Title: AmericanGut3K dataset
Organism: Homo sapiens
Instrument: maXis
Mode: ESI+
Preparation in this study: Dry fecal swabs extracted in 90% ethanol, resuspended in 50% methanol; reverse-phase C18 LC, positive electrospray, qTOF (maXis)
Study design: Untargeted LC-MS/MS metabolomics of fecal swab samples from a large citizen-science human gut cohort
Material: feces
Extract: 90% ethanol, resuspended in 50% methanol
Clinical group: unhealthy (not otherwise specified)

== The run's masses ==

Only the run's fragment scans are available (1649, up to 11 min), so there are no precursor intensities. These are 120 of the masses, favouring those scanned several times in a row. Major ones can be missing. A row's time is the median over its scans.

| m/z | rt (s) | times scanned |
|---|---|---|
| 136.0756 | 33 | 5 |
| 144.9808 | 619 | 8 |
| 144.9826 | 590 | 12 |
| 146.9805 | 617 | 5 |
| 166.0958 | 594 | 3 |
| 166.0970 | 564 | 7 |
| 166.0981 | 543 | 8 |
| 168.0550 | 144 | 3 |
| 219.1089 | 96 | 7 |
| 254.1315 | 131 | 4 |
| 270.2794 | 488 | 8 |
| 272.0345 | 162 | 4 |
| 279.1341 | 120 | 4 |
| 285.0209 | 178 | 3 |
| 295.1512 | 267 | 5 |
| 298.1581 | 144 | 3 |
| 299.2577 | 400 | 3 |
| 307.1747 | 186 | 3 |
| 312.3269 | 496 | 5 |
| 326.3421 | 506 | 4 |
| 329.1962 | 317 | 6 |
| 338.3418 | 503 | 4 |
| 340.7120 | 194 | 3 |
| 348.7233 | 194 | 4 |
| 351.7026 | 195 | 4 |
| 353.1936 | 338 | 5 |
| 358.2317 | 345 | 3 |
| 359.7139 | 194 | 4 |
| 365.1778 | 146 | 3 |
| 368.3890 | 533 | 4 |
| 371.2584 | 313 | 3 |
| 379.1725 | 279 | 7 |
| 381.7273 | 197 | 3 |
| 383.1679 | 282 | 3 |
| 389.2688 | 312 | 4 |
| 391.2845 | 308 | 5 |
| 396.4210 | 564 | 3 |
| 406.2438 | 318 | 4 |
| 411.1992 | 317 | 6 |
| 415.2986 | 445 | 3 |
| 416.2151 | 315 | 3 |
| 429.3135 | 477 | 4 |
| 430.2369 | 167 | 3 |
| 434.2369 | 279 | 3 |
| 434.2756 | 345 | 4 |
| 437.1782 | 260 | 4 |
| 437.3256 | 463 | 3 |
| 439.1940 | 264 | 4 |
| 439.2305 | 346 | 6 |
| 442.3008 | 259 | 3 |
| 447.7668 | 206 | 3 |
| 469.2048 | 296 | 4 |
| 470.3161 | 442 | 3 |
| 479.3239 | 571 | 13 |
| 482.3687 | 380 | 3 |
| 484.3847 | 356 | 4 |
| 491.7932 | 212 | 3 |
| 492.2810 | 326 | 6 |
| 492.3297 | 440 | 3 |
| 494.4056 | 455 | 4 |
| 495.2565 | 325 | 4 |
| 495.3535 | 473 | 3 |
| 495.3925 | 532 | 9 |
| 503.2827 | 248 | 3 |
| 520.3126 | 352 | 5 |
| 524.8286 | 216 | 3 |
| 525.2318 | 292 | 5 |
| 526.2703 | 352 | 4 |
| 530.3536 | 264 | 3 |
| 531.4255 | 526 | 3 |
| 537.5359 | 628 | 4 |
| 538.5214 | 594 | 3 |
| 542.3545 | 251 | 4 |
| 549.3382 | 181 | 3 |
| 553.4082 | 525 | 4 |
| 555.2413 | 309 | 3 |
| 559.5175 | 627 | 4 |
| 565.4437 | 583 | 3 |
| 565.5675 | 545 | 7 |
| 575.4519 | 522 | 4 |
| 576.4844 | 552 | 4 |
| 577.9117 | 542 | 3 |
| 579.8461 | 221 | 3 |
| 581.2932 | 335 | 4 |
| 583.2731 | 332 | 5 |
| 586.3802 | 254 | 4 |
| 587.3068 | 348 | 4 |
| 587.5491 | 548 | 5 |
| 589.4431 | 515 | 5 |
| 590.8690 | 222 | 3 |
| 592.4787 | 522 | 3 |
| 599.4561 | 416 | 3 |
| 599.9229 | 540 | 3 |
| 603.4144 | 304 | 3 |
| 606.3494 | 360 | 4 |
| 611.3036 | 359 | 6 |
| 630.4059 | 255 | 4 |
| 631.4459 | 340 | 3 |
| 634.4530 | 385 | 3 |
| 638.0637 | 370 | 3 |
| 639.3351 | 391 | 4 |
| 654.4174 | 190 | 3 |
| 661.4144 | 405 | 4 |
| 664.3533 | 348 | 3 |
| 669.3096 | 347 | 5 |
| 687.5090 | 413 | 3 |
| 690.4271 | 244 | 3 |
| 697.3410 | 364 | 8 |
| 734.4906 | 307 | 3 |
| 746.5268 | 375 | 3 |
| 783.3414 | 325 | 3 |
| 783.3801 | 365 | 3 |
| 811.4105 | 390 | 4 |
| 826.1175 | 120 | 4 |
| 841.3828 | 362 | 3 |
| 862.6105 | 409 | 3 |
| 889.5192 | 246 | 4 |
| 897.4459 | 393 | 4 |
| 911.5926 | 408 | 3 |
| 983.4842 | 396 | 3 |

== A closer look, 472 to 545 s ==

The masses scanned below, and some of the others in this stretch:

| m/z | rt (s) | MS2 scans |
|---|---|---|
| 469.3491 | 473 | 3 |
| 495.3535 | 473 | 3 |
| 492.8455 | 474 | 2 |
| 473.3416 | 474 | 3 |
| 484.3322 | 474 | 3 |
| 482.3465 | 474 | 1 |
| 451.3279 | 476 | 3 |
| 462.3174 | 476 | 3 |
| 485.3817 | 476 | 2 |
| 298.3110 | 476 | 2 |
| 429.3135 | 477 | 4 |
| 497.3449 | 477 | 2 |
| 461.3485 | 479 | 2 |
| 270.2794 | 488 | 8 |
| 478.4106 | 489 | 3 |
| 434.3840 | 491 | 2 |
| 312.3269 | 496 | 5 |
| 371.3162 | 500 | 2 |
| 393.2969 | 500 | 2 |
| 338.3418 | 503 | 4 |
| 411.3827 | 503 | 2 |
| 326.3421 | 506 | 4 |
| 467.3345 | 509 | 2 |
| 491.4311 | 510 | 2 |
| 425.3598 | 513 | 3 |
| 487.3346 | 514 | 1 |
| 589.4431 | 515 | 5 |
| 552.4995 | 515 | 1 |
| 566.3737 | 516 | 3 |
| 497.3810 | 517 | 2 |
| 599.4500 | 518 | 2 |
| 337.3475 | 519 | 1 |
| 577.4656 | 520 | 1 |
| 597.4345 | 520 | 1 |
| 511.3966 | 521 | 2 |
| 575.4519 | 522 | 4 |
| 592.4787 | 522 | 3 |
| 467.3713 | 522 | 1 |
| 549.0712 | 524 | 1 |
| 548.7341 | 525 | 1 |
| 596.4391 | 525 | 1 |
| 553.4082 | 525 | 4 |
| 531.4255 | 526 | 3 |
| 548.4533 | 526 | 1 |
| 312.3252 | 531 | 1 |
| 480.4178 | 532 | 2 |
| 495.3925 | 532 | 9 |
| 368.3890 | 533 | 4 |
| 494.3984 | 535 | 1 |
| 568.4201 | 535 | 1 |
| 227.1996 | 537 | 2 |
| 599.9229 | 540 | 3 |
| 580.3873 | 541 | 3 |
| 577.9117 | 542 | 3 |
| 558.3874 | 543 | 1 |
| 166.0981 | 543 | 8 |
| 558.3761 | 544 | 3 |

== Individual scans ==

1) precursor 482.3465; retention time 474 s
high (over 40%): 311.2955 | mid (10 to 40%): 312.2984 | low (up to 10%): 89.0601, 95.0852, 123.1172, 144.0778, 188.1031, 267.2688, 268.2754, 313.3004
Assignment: Ion formula probably C27H48NO6+. The call may need more than this one scan.
Peak formulas, by exact mass: 311.2955 = C20H39O2+ | 267.2688 = C18H35O+ | 123.1172 = C9H15+

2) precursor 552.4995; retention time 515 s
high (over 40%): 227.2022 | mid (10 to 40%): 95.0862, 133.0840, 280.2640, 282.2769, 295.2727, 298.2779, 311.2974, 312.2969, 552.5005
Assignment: Ion formula probably C34H66NO4+.

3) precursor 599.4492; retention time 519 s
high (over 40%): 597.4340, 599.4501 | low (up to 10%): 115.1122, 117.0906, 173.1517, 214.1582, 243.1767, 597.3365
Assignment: Ion formula probably C32H64NaO8+. This ion alone may not settle the call.

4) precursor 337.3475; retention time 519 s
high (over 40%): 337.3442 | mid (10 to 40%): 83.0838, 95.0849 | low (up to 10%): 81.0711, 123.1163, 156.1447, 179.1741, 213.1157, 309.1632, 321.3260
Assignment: Ion formula probably C23H45O+. A better scan would help confirm this.

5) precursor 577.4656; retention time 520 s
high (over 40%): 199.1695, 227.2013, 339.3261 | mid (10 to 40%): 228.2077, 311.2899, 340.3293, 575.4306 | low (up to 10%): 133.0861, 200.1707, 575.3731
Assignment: Ion C32H65O8+, likely [M+H]+ of C32H64O8; structure open.
Peak formulas, by exact mass: 339.3261 = C22H43O2+ | 227.2013 = C14H27O2+ | 199.1695 = C12H23O2+

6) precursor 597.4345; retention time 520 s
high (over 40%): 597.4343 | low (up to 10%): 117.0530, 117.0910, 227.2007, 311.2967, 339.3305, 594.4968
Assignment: Ion formula probably C32H62NaO8+. This ion alone may not settle the call.

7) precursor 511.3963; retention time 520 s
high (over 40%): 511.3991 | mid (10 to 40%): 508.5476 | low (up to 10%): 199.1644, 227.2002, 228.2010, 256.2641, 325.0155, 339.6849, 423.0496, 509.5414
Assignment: Ion formula probably C28H56NaO6+. A better scan would help confirm this.

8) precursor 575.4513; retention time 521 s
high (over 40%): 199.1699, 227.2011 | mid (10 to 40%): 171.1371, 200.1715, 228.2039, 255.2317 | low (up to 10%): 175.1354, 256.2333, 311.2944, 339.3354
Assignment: [M+H]+ of C32H62O8; probably CCCCCCCCCCCC(=O)OCCOCCOCCOCCOCCOC(=O)CCCCCCCCC or a near isomer.
Peak formulas, by exact mass: 311.2944 = C20H39O2+ | 255.2317 = C16H31O2+ | 227.2011 = C14H27O2+ | 199.1699 = C12H23O2+ | 171.1371 = C10H19O2+

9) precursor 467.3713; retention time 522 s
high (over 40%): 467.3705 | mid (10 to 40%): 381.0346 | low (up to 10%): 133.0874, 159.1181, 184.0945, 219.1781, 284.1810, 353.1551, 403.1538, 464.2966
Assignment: Ion formula probably C26H52NaO5+. This ion alone may not settle the call.

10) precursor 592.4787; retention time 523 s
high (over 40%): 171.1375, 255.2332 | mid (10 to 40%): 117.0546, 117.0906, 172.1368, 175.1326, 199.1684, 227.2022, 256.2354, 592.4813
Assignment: Elutes with scan 8, and together they fit one molecule, C32H62O8, as [M+H]+ there and [M+NH4]+ here. That would make the ion C32H66NO8+.

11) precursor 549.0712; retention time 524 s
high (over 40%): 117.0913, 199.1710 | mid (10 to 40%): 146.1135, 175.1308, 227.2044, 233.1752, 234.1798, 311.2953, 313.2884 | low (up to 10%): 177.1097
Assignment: Low-mass fragments fit 117.0913 C6H13O2+. Formula: undetermined. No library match.

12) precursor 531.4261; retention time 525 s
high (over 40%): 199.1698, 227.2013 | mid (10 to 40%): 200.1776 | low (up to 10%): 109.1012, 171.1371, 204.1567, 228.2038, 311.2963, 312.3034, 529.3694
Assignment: Ion formula probably C30H59O7+.
Candidates for C30H58O7 [M+H]+, with the chance of each: CCCCCCCCCCCC(=O)OCCOCCOCCOCCOC(=O)CCCCCCCCC, p=0.48 | something else, p=0.52
Peak formulas, by exact mass: 227.2013 = C14H27O2+ | 199.1698 = C12H23O2+ | 171.1371 = C10H19O2+

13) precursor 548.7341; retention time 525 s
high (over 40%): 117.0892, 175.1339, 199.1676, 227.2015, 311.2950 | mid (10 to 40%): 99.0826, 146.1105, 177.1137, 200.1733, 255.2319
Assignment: Formula: undetermined. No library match.

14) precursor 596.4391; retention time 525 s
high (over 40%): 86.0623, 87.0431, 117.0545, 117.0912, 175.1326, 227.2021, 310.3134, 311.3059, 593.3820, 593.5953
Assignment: Low-mass fragments fit 117.0912 C6H13O2+, 117.0545 C5H9O3+, 87.0431 C4H7O2+. Formula: undetermined. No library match.

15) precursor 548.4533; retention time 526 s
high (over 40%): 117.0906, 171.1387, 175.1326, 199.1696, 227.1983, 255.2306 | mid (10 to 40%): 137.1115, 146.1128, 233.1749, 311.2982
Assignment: Ion formula probably C30H62NO7+. A better scan would help confirm this.
Peak formulas, by exact mass: 255.2306 = C16H31O2+ | 233.1749 = C12H25O4+ | 199.1696 = C12H23O2+ | 175.1326 = C9H19O3+ | 117.0906 = C6H13O2+

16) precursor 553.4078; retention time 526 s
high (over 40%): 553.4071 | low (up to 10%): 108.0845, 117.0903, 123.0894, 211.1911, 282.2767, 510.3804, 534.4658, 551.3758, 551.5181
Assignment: The ion is C30H58NaO7+. This ion alone may not settle the call.

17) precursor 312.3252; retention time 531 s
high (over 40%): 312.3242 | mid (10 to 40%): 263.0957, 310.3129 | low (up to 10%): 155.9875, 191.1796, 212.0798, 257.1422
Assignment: Ion formula probably C20H42NO+. A better scan would help confirm this.

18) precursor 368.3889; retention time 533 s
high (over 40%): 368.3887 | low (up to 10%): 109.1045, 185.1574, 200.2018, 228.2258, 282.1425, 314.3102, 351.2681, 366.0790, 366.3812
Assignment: Ion formula probably C24H50NO+.

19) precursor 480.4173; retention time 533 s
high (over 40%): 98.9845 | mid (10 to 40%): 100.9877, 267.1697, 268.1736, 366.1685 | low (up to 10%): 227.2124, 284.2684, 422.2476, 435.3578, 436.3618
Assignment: Ion C26H59NO4P+, likely [M+NH4]+ of C26H55O4P; structure open. Class: Organic phosphoric acids and derivatives.
Peak formulas, by exact mass: 435.3578 = C24H52O4P+ (C2H7N lost) | 267.1697 = C12H28O4P+ | 98.9845 = H4O4P+

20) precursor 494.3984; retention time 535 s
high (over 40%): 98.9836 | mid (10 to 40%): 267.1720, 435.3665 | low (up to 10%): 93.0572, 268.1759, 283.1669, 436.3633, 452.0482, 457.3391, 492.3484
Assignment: Ion formula probably C26H57NO5P+. A better scan would help confirm this.
Peak formulas, by exact mass: 267.1720 = C12H28O4P+ | 98.9836 = H4O4P+

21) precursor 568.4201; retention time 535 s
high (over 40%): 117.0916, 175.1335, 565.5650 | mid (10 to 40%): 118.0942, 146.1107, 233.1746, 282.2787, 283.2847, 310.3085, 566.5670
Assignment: Ion formula probably C32H58NO7+. A better scan would help confirm this.
Peak formulas, by exact mass: 310.3085 = C20H40NO+ | 282.2787 = C18H36NO+ | 233.1746 = C12H25O4+ | 175.1335 = C9H19O3+ | 117.0916 = C6H13O2+

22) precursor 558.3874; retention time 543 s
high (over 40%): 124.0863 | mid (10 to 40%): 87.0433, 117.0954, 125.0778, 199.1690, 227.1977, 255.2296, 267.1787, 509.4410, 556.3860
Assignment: Low-mass fragments fit 124.0863 C6H10N3+, 87.0433 C4H7O2+. Formula: undetermined. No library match.

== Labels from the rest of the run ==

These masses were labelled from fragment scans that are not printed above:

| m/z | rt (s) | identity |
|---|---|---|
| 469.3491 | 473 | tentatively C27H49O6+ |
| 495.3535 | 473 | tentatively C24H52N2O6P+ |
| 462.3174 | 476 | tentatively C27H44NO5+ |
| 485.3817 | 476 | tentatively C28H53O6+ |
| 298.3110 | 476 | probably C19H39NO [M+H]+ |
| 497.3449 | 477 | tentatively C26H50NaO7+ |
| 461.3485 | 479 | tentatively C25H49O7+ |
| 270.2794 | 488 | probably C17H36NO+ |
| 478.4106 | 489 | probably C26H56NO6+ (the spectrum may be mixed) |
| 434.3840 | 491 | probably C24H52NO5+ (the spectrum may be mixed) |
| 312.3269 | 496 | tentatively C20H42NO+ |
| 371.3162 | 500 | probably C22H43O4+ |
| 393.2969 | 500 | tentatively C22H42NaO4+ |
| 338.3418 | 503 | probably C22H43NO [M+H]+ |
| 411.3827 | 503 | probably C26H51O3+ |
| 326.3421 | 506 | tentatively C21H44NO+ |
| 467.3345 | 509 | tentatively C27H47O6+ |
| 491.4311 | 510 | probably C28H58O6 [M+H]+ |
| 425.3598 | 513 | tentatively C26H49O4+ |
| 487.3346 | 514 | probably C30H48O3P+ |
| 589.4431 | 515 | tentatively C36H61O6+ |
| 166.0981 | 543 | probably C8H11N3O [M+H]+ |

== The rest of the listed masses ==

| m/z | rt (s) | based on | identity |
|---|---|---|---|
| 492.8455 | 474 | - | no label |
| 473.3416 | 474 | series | probably an ethoxylated polymer, in a series 44.026 Da apart in neutral mass |
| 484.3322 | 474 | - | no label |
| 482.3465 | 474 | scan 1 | tentatively C27H48NO6+ |
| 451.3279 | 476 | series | probably an ethoxylated polymer, in a series 44.026 Da apart in neutral mass |
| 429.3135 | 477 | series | probably an ethoxylated polymer, in a series 44.026 Da apart in neutral mass |
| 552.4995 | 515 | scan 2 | tentatively C34H66NO4+ |
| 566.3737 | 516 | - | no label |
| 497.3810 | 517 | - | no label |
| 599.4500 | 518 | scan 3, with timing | probably [M+Na]+ of the molecule that gives 577.4656 (C32H64O8) |
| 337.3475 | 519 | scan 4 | tentatively C23H45O+ |
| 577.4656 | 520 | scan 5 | probably C32H64O8 [M+H]+ |
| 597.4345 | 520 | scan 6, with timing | probably [M+Na]+ of the molecule that gives 575.4519 (C32H62O8), usually a lab contaminant |
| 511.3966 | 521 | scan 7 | tentatively C28H56NaO6+ |
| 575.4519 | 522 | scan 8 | likely CCCCCCCCCCCC(=O)OCCOCCOCCOCCOCCOC(=O)CCCCCCCCC or an isomer, C32H62O8 [M+H]+, usually a lab contaminant |
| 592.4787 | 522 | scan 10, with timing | probably [M+NH4]+ of the molecule that gives 575.4519 (C32H62O8), usually a lab contaminant |
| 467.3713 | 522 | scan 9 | tentatively C26H52NaO5+ |
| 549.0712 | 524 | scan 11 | no label |
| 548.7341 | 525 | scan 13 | no label |
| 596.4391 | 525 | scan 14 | no label |
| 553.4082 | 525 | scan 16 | probably C30H58NaO7+ |
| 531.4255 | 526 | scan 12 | tentatively C30H59O7+ |
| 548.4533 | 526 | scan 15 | tentatively C30H62NO7+ |
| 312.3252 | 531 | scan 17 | tentatively C20H42NO+ |
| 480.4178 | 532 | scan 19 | probably C26H55O4P [M+NH4]+ |
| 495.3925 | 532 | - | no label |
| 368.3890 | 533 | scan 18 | tentatively C24H50NO+ |
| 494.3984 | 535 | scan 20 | tentatively C26H57NO5P+ |
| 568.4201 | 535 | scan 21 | tentatively C32H58NO7+ |
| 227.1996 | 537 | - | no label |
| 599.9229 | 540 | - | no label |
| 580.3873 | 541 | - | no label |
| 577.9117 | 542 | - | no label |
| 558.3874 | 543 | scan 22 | no label |
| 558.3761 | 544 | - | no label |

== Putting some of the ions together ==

- At 520 s, 2 masses probably come from one molecule, C32H64O8: 577.4656 [M+H]+ and 599.4500 [M+Na]+.
- At 522 s, 3 masses probably come from one molecule, likely CCCCCCCCCCCC(=O)OCCOCCOCCOCCOCCOC(=O)CCCCCCCCC or an isomer (C32H62O8), usually a lab contaminant: 575.4519 [M+H]+, 597.4345 [M+Na]+ and 592.4787 [M+NH4]+.